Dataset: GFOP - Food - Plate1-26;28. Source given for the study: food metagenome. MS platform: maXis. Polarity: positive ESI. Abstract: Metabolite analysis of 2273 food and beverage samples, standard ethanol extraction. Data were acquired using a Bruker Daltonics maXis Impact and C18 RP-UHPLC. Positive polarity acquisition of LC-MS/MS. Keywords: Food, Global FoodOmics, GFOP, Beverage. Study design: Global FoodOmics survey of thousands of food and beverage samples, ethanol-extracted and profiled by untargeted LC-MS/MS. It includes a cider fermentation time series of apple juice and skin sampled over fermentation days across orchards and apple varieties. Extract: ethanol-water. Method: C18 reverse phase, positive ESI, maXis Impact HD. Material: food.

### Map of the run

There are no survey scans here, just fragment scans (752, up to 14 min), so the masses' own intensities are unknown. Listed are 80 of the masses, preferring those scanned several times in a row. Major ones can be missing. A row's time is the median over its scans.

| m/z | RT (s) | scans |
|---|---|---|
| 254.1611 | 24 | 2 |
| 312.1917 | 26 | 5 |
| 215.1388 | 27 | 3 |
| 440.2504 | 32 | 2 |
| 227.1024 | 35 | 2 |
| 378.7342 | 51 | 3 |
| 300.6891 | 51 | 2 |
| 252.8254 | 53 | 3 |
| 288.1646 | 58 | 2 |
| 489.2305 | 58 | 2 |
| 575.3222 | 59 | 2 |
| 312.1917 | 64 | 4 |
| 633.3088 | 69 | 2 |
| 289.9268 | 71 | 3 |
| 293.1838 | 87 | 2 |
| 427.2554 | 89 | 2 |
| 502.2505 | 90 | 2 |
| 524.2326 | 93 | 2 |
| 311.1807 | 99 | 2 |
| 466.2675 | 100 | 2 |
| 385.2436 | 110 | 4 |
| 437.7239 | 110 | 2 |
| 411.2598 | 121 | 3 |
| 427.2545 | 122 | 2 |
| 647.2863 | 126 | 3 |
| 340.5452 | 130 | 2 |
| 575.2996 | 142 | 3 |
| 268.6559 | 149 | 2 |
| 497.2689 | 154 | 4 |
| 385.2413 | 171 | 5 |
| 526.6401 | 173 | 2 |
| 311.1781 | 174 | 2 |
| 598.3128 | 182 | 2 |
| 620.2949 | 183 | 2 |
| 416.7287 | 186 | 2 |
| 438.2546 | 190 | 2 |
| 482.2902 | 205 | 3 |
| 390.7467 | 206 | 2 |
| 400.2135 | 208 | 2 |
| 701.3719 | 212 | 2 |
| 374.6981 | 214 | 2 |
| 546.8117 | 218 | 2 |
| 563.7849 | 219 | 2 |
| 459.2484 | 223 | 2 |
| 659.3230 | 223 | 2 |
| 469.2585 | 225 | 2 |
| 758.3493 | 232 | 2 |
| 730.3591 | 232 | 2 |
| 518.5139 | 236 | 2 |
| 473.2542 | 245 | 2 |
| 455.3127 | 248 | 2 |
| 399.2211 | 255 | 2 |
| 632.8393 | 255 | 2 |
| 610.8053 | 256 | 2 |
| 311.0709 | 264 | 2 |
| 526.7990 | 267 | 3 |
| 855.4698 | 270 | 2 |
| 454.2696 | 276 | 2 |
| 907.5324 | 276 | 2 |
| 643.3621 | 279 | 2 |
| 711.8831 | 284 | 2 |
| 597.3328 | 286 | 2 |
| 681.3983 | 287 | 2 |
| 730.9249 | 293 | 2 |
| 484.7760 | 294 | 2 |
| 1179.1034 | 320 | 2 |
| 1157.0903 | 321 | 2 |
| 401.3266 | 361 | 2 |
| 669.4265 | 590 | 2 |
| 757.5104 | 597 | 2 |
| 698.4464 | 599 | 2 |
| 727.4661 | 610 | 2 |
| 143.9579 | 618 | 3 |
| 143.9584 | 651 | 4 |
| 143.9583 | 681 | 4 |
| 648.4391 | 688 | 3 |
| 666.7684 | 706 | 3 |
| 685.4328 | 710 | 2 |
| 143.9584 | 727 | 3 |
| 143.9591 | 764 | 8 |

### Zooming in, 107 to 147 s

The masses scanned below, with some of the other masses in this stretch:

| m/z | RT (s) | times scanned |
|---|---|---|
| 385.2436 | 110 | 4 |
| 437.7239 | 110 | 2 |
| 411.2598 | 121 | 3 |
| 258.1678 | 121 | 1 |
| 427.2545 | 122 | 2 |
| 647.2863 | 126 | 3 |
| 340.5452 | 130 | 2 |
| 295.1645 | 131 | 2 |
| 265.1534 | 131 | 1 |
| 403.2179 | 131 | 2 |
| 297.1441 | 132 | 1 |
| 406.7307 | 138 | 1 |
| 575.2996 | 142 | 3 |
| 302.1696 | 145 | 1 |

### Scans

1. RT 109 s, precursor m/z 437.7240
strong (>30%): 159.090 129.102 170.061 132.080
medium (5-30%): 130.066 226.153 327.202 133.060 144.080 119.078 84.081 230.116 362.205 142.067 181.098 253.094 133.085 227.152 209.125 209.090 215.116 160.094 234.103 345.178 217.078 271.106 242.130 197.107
Small ions: 132.080 C9H10N+, 130.066 C9H8N+, 84.081 C5H10N+. Possible markers: 130.066 (indole methylene).

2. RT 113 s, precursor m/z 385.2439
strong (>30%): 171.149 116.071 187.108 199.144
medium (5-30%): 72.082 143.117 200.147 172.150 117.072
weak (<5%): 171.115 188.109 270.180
Ion C18H33N4O5+, likely [M+H]+ of C18H32N4O5; structure open. Class: Polypeptides.
Chance of each structure for C18H32N4O5 [M+H]+:
  CC(NC(=O)C(NC(=O)C(N)C(C)C)C(C)C)C(=O)N1CCCC1C(=O)O (in silico): 22%
  none of these: 78%
Fragment ions:
  116.071 = C5H10NO2+
  171.149 = C9H19N2O+
  187.108 = C8H15N2O3+
  199.144 = C10H19N2O2+
  270.180 = C13H24N3O3+

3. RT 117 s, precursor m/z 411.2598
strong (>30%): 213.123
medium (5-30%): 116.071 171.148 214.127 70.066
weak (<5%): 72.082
[M+H]+ of C20H34N4O5; probably CC(C)C(N)C(=O)NC(C(=O)N1CCCC1C(=O)N1CCCC1C(=O)O)C(C)C or a near isomer.
Fragment ions:
  70.066 = C4H8N+
  116.071 = C5H10NO2+
  213.123 = C10H17N2O3+

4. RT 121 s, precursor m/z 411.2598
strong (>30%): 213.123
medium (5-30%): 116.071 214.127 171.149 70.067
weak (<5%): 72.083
[M+H]+ of C20H34N4O5; probably CC(C)C(N)C(=O)NC(C(=O)N1CCCC1C(=O)N1CCCC1C(=O)O)C(C)C or a near isomer.
Fragment ions:
  116.071 = C5H10NO2+
  171.149 = C9H19N2O+
  213.123 = C10H17N2O3+

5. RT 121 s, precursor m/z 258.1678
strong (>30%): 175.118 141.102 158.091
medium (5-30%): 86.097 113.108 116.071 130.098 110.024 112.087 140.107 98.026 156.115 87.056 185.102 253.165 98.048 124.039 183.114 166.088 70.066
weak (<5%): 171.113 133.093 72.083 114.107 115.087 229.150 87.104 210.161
Small ions: 113.108 C6H13N2+, 86.097 C5H12N+. Possible markers: 86.097 (leucine or isoleucine immonium).

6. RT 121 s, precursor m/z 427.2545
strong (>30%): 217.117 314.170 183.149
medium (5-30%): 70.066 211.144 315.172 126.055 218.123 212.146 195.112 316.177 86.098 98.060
Ion C20H35N4O6+, likely [M+H]+ of C20H34N4O6; structure open. Class: Polypeptides.
Chance of each structure for C20H34N4O6 [M+H]+:
  CC(C)CC(N)C(=O)N1CCCC1C(=O)N1CCCC1C(=O)NC(C(=O)O)C(C)O (in silico): 12%
  CCC(C)C(N)C(=O)N1CCCC1C(=O)N1CCCC1C(=O)NC(C(=O)O)C(C)O (in silico): 8%
  none of these: 80%
Fragment ions:
  98.060 = C5H8NO+
  126.055 = C6H8NO2+
  183.149 = C10H19N2O+
  195.112 = C10H15N2O2+
  211.144 = C11H19N2O2+
  217.117 = C9H17N2O4+
  314.170 = C14H24N3O5+

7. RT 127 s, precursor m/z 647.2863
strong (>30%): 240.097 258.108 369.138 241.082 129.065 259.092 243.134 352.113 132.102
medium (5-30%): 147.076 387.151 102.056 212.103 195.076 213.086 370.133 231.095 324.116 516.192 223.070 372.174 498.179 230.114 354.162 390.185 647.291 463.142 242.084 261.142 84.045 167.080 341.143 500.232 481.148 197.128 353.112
Ion C26H43N6O13+, likely [M+H]+ of C26H42N6O13; structure open.
Chance of each structure for C26H42N6O13 [M+H]+:
  CC(C)CC(NC(=O)C(CCC(=O)O)NC(=O)C(CCC(=O)O)NC(=O)C(CCC(N)=O)NC(=O)C(N)CCC(=O)O)C(=O)O (in silico): 11%
  CCC(C)C(NC(=O)C(CCC(=O)O)NC(=O)C(CCC(=O)O)NC(=O)C(CCC(N)=O)NC(=O)C(N)CCC(=O)O)C(=O)O (in silico): 8%
  none of these: 81%
Fragment ions:
  84.045 = C4H6NO+
  102.056 = C4H8NO2+
  129.065 = C5H9N2O2+
  132.102 = C6H14NO2+
  147.076 = C5H11N2O3+
  195.076 = C9H11N2O3+
  197.128 = C10H17N2O2+
  212.103 = C9H14N3O3+
  213.086 = C9H13N2O4+
  230.114 = C9H16N3O4+
  231.095 = C7H13N5O4+•
  240.097 = C10H14N3O4+
  258.108 = C10H16N3O5+
  259.092 = C10H15N2O6+
  352.113 = C15H18N3O7+
  498.179 = C17H30N4O13+•
  516.192 = C20H30N5O11+
  647.291 = C26H43N6O13+ precursor

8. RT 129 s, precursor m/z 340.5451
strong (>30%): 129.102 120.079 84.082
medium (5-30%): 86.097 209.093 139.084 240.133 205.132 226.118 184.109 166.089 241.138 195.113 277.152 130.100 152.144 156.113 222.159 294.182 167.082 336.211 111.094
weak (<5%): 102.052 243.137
Small ions: 86.097 C5H12N+. Possible markers: 86.097 (leucine or isoleucine immonium).

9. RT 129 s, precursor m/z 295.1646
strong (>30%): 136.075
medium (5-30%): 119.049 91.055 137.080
Ion formula probably C15H23N2O4+. The call may need more than this one scan.

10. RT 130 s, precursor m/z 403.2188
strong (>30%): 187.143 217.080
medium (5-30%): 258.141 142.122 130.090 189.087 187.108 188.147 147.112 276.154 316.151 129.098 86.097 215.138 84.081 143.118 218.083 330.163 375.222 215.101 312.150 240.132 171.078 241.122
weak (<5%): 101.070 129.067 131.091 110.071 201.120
Small ions: 86.097 C5H12N+, 84.081 C5H10N+.

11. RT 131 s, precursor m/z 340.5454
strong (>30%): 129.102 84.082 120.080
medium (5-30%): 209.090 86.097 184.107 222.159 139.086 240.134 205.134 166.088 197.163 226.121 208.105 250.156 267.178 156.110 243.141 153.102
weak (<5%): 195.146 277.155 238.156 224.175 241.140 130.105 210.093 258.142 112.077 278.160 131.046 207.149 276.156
Small ions: 120.080 C8H10N+, 86.097 C5H12N+, 84.082 C5H10N+. Possible markers: 120.080 (phenylalanine immonium), 86.097 (leucine or isoleucine immonium), 84.082 (lysine or pipecolate immonium).

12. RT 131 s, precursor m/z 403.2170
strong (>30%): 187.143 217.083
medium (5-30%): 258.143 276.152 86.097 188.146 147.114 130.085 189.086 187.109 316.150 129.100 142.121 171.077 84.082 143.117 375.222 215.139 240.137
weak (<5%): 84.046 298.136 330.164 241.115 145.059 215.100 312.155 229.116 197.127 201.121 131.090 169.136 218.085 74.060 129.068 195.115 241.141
Small ions: 86.097 C5H12N+, 84.082 C5H10N+. Possible markers: 86.097 (leucine or isoleucine immonium).

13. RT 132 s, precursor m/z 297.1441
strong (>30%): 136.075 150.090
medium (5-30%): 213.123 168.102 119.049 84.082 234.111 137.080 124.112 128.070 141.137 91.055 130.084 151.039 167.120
Ion formula probably C14H21N2O5+.
Fragment ions:
  84.082 = C5H10N+
  91.055 = C7H7+
  119.049 = C8H7O+
  124.112 = C8H14N+
  128.070 = C6H10NO2+
  136.075 = C8H10NO+
  151.039 = C8H7O3+
  168.102 = C9H14NO2+
  213.123 = C10H17N2O3+ loss of C4H4O2
  234.111 = C13H16NO3+ loss of CH5NO2

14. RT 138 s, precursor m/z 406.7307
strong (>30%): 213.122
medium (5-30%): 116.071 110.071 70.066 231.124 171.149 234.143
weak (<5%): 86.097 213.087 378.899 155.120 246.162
Small ions: 116.071 C5H10NO2+, 70.066 C4H8N+.

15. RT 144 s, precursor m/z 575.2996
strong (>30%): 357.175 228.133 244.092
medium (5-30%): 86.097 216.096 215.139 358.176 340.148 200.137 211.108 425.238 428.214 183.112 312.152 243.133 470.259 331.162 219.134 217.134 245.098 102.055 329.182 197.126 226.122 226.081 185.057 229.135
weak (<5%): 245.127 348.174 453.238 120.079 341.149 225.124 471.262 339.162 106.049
Small ions: 102.055 C4H8NO2+, 86.097 C5H12N+. Possible markers: 86.097 (leucine or isoleucine immonium).

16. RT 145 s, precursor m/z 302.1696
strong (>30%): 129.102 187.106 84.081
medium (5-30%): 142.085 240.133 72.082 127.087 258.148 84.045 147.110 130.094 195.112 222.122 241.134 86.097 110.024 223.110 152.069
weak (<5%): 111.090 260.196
Composition C13H24N3O5+; not identified further.
Fragment ions:
  72.082 = C4H10N+
  84.045 = C4H6NO+
  84.081 = C5H10N+
  86.097 = C5H12N+
  110.024 = C5H4NO2+
  127.087 = C6H11N2O+
  129.102 = C6H13N2O+
  142.085 = C7H12NO2+
  195.112 = C10H15N2O2+
  240.133 = C11H18N3O3+ loss of C2H6O2

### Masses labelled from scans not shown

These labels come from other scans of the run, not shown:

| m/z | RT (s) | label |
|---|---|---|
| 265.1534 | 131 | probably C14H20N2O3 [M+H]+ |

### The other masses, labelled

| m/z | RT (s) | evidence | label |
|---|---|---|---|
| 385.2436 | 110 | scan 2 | probably C18H32N4O5 [M+H]+ |
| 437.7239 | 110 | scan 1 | no label |
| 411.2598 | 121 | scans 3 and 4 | likely CC(C)C(N)C(=O)NC(C(=O)N1CCCC1C(=O)N1CCCC1C(=O)O)C(C)C or an isomer, C20H34N4O5 [M+H]+ |
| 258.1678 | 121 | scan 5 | no label |
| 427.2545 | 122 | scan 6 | probably C20H34N4O6 [M+H]+ |
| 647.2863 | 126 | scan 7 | probably C26H42N6O13 [M+H]+ |
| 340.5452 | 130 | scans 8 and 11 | no label |
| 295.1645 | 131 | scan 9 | tentatively C15H23N2O4+ |
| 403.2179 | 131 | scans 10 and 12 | no label |
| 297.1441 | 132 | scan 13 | tentatively C14H21N2O5+ |
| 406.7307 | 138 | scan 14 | no label |
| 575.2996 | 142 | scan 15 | no label |
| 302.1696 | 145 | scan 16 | C13H24N3O5+ |